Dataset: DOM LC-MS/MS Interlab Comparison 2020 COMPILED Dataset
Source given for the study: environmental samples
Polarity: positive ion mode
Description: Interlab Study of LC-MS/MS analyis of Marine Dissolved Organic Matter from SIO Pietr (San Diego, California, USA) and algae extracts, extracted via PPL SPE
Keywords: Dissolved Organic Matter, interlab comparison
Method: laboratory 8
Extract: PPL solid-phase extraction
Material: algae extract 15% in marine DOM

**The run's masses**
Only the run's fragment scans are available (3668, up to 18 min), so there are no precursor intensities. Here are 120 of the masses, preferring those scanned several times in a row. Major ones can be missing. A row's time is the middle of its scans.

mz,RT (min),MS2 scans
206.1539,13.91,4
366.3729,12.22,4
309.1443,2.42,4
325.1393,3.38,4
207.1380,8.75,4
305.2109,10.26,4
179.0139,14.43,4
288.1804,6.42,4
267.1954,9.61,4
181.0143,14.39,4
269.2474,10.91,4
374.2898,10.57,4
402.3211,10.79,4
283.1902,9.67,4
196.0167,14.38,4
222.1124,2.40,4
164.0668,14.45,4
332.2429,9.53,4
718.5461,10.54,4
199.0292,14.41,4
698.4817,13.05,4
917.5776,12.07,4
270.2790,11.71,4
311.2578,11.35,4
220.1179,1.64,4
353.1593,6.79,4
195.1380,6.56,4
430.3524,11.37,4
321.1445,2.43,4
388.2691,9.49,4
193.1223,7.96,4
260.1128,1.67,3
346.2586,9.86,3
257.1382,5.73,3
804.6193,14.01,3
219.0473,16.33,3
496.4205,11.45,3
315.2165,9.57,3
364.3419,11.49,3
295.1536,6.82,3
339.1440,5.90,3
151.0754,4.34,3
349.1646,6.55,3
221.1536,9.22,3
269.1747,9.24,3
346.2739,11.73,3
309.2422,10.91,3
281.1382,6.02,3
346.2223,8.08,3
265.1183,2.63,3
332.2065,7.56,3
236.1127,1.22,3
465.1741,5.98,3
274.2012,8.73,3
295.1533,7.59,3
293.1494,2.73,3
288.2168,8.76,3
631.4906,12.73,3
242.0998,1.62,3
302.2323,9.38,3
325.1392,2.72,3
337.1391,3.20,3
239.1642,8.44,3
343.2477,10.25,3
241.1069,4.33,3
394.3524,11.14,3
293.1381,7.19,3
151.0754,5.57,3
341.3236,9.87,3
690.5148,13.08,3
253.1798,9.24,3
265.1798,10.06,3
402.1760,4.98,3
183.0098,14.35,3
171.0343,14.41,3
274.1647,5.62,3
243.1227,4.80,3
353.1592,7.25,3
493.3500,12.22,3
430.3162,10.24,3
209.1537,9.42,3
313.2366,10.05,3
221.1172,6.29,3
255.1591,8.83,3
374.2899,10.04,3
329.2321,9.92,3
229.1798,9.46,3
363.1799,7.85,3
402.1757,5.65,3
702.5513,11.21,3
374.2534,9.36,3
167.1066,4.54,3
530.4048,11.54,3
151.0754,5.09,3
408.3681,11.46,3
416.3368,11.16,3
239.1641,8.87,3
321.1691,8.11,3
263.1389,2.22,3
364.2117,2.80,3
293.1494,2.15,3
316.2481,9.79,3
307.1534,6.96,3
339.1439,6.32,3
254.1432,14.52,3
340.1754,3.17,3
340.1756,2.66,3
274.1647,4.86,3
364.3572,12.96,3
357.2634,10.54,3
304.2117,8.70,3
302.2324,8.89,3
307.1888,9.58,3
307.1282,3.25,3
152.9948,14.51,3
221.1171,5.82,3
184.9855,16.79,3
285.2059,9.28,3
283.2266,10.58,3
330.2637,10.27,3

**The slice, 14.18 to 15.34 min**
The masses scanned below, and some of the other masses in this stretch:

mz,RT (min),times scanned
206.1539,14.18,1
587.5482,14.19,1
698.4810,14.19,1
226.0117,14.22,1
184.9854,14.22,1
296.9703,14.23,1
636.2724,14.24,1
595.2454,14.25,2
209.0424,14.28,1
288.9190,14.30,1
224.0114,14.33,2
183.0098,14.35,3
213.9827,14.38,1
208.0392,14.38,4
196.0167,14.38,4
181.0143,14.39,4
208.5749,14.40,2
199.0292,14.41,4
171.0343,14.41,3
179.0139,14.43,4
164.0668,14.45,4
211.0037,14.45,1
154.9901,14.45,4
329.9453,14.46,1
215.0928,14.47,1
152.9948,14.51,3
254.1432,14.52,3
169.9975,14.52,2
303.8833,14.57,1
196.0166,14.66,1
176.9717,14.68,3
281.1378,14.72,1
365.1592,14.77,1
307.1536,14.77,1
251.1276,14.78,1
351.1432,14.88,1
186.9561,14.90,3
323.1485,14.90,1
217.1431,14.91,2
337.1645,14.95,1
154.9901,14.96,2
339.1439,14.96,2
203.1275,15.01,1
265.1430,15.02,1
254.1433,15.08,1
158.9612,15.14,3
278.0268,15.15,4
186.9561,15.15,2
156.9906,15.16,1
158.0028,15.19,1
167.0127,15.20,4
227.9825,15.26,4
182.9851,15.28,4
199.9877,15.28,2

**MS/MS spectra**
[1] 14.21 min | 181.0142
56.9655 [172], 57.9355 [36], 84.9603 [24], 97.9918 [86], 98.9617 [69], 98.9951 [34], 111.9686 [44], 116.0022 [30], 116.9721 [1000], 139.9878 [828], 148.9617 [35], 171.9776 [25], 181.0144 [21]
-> Likely inorganic or metal-containing ion.

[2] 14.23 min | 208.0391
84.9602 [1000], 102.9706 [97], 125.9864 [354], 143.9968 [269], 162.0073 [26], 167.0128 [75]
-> Likely calcium adduct ion: CaC7H10N3O2+.

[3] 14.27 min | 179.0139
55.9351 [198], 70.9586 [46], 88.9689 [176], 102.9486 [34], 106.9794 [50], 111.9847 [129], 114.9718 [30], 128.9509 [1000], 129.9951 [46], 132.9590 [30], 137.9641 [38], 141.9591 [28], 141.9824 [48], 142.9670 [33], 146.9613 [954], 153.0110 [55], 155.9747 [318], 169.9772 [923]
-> Likely inorganic or metal-containing ion.

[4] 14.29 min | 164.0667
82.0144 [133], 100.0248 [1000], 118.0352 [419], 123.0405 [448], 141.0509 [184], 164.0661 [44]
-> Likely magnesium adduct ion: MgC6H10N3O+.

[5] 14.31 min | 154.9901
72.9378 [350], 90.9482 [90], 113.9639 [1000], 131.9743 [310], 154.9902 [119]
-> Likely inorganic or metal-containing ion.

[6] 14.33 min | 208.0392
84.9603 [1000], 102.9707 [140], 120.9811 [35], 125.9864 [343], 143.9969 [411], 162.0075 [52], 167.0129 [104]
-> Likely calcium adduct ion: CaC7H10N3O2+.

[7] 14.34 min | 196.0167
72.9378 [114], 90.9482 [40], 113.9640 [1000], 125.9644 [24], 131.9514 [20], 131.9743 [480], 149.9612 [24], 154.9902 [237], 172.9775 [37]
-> Likely inorganic or metal-containing ion.

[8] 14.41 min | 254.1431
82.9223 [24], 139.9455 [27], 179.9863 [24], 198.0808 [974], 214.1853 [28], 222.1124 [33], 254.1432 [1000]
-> [M+H]+ of C11H19N5S: Irgarol, CSc1nc(NC2CC2)nc(NC(C)(C)C)n1. Class: Triazines.
Candidates for C11H19N5S [M+H]+, with the chance of each: Irgarol, CSc1nc(NC2CC2)nc(NC(C)(C)C)n1 (0.93); not listed (0.07)

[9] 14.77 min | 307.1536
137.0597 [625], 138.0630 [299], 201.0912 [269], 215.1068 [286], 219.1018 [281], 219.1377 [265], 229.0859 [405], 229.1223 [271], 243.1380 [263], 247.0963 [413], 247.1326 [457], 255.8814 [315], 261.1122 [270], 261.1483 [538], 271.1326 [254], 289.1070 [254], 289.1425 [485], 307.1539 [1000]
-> Peaks explained: 261.1483 C16H21O3+, 247.1326 C15H19O3+, 247.0963 C14H15O4+, 229.0859 C14H13O3+, 215.1068 C14H15O2+, 137.0597 C8H9O2+. The ion is C17H23O5+.

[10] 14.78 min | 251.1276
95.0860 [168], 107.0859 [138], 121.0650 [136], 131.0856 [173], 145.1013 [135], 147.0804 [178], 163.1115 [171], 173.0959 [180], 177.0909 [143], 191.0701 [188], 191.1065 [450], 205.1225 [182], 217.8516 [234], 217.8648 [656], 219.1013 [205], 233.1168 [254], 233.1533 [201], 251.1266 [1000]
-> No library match. No confident formula. Mass differences fit H2O to 233.1168, CH4O to 219.1013, CH2O2 to 205.1225, C2H4O2 to 191.1065. Low-mass fragments fit 147.0804 C10H11O+, 131.0856 C10H11+, 121.0650 C8H9O+, 107.0859 C8H11+, 95.0860 C7H11+.

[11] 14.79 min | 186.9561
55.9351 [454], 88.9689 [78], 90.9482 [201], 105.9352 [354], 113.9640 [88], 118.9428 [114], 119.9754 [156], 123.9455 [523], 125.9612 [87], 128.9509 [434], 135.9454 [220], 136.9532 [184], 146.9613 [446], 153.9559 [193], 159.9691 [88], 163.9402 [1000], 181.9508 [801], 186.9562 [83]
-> Likely inorganic or metal-containing ion.

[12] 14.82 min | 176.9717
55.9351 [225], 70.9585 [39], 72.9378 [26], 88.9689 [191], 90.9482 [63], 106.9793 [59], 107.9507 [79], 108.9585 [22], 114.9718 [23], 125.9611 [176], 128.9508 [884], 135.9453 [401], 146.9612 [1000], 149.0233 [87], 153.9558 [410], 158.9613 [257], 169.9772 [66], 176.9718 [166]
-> Likely inorganic or metal-containing ion.

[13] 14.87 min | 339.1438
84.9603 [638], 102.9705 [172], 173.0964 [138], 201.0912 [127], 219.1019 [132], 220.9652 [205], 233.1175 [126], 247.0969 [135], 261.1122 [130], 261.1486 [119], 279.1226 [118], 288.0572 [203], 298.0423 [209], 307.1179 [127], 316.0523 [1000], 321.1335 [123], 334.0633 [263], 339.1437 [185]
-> Ion formula probably C17H23O7+. The call may need more than this one scan. Some main peaks are unassigned, so the spectrum may be mixed.

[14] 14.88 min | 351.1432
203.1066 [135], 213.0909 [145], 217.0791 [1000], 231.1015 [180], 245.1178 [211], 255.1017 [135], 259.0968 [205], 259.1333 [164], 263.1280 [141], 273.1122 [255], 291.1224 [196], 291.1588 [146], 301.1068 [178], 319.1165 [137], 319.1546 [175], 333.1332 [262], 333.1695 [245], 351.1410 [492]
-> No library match. No confident formula. Mass differences fit H2O to 333.1332, C2H4O2 to 291.1224.

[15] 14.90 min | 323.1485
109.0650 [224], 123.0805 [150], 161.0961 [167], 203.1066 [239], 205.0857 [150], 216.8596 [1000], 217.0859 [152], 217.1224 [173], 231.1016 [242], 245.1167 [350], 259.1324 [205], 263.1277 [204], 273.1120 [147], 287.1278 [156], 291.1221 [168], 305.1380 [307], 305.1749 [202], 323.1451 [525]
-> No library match. No confident formula. Mass differences fit H2O to 305.1380, CH4O to 291.1221, C2H4O2 to 263.1277, CH2O2 + H2O to 259.1324. Low-mass fragments fit 161.0961 C11H13O+, 123.0805 C8H11O+, 109.0650 C7H9O+.

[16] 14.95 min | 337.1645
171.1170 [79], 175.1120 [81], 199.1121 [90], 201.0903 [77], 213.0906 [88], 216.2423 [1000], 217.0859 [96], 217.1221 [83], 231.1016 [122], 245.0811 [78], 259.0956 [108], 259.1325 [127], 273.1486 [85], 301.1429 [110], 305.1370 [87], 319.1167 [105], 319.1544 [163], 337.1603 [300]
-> Peaks explained: 319.1544 C18H23O5+, 259.1325 C16H19O3+. Ion C18H25O6+, likely [M+H]+ of C18H24O6; structure open.

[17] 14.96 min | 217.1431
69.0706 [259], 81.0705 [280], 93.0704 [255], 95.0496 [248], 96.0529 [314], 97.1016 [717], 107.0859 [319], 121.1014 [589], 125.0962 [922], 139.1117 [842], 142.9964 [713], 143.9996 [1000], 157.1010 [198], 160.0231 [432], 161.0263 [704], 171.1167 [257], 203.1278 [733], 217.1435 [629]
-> Fragment formulas: 139.1117 C9H15O+, 125.0962 C8H13O+. The ion is C11H21O4+.

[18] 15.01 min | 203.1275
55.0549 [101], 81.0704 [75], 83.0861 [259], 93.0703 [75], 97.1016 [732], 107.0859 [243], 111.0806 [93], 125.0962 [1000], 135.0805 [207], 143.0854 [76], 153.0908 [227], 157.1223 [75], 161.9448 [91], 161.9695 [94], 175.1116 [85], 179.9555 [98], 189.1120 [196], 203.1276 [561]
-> Assigned product ions: 153.0908 C9H13O2+, 135.0805 C9H11O+, 125.0962 C8H13O+, 107.0859 C8H11+, 97.1016 C7H13+, 83.0861 C6H11+. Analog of Azelaic acid (O=C(O)CCCCCCCC(=O)O); mass difference +14.0157, +CH2. Likely C10H18O4, observed as [M+H]+. The scaffold is a hypothesis.

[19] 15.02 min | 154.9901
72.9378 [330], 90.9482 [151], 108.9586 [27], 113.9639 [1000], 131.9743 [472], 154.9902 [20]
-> Likely inorganic or metal-containing ion.

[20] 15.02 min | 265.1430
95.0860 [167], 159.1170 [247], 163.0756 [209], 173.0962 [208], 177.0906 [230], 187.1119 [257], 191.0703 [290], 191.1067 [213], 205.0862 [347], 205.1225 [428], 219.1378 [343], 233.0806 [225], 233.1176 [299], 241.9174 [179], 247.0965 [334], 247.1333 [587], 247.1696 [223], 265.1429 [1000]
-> The ion is C15H21O4+.

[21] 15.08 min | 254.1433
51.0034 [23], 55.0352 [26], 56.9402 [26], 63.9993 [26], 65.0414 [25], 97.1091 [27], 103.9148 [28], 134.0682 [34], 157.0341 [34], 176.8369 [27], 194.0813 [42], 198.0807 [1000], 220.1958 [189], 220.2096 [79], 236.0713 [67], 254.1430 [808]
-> [M+H]+ of C11H19N5S, probably Irgarol, CSc1nc(NC2CC2)nc(NC(C)(C)C)n1. This scan alone may not settle the call.
Candidates for C11H19N5S [M+H]+, with the chance of each: Irgarol, CSc1nc(NC2CC2)nc(NC(C)(C)C)n1 (0.83); not listed (0.17)

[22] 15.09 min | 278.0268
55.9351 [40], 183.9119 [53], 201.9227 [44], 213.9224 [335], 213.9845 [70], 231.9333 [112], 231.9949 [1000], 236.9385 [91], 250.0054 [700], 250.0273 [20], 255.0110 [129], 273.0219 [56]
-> Likely metal adduct ion.

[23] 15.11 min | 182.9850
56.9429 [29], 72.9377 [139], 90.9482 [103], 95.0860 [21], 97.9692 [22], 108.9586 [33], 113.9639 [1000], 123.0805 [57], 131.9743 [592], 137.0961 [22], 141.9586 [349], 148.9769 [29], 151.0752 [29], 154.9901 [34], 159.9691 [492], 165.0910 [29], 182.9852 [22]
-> Likely inorganic or metal-containing ion.

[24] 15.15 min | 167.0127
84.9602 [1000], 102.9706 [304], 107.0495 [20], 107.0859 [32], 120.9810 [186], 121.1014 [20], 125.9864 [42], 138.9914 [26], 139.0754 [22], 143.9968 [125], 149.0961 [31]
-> Likely inorganic or metal-containing ion.

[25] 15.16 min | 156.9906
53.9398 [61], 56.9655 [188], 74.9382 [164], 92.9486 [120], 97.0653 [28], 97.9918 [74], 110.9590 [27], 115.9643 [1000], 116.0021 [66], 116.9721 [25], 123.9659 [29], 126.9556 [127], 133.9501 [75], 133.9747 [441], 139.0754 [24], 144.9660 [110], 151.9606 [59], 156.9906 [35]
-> Likely inorganic or metal-containing ion.

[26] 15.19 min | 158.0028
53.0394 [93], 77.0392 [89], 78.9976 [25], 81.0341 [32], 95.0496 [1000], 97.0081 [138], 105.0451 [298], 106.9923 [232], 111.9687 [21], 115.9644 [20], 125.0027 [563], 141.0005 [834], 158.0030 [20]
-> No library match. No confident formula. Low-mass fragments fit 77.0392 C6H5+.

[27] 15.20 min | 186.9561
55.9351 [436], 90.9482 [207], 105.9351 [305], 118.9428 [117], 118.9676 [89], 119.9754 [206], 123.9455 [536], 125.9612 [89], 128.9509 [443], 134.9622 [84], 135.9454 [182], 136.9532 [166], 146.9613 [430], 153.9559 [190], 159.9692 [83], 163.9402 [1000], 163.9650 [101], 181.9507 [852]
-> Likely inorganic or metal-containing ion.

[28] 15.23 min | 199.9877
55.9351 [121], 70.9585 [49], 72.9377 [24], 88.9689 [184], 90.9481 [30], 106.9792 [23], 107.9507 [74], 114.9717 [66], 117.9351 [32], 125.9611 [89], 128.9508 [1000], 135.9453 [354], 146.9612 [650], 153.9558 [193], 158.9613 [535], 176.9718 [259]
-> Likely inorganic or metal-containing ion.

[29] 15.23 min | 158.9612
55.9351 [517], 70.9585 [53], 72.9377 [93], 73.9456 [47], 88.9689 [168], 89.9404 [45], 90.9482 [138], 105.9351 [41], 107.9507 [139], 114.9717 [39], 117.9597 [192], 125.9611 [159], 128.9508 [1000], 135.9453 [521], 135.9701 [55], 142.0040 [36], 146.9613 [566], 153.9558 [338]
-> Likely inorganic or metal-containing ion.

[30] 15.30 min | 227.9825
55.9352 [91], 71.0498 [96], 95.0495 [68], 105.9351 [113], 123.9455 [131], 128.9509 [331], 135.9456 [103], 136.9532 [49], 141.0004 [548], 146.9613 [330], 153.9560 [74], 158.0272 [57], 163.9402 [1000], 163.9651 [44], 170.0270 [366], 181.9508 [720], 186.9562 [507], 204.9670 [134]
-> Likely inorganic or metal-containing ion.

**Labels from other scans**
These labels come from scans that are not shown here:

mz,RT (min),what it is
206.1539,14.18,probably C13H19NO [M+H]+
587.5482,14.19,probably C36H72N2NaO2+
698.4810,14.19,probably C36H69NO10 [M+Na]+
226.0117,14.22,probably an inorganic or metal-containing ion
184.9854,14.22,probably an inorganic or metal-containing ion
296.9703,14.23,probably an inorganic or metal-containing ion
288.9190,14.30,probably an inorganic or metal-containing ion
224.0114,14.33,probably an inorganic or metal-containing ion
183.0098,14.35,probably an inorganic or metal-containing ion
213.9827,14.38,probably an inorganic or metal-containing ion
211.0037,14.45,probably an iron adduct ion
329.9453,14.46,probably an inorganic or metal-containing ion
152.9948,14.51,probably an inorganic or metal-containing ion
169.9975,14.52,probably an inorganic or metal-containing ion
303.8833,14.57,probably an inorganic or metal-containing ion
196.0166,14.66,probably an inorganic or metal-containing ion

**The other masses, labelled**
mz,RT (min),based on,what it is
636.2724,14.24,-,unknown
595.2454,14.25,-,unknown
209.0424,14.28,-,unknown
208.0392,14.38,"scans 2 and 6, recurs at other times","probably a calcium adduct ion (perhaps background, or a peak's tail)"
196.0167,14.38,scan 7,probably an inorganic or metal-containing ion
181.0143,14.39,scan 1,probably an inorganic or metal-containing ion
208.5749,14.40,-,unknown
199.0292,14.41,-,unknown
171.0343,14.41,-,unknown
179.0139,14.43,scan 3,probably an inorganic or metal-containing ion
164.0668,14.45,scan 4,probably a magnesium adduct ion
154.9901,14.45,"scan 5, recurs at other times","probably an inorganic or metal-containing ion (perhaps background, or a peak's tail)"
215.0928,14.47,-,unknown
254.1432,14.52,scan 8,"Irgarol, C11H19N5S [M+H]+"
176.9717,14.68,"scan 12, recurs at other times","probably an inorganic or metal-containing ion (perhaps background, or a peak's tail)"
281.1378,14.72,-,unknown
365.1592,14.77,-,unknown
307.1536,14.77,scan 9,C17H23O5+
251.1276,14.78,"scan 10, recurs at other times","unknown (perhaps background, or a peak's tail)"
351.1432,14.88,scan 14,unknown
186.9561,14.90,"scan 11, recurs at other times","probably an inorganic or metal-containing ion (perhaps background, or a peak's tail)"
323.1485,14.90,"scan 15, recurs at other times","unknown (perhaps background, or a peak's tail)"
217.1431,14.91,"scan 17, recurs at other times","C11H21O4+ (perhaps background, or a peak's tail)"
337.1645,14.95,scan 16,probably C18H24O6 [M+H]+
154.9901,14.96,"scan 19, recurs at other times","probably an inorganic or metal-containing ion (perhaps background, or a peak's tail)"
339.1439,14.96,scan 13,tentatively C17H23O7+ (the spectrum may be mixed)
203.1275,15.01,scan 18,probably C10H18O4 [M+H]+
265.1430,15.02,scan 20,C15H21O4+
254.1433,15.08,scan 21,"likely Irgarol, C11H19N5S [M+H]+"
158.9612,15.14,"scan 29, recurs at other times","probably an inorganic or metal-containing ion (perhaps background, or a peak's tail)"
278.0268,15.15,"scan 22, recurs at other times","probably a metal adduct ion (perhaps background, or a peak's tail)"
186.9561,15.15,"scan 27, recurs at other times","probably an inorganic or metal-containing ion (perhaps background, or a peak's tail)"
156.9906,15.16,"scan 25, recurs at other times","probably an inorganic or metal-containing ion (perhaps background, or a peak's tail)"
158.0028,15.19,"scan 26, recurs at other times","unknown (perhaps background, or a peak's tail)"
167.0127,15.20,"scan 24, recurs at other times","probably an inorganic or metal-containing ion (perhaps background, or a peak's tail)"
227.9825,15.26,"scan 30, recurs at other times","probably an inorganic or metal-containing ion (perhaps background, or a peak's tail)"
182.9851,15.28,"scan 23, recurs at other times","probably an inorganic or metal-containing ion (perhaps background, or a peak's tail)"
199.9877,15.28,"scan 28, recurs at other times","probably an inorganic or metal-containing ion (perhaps background, or a peak's tail)"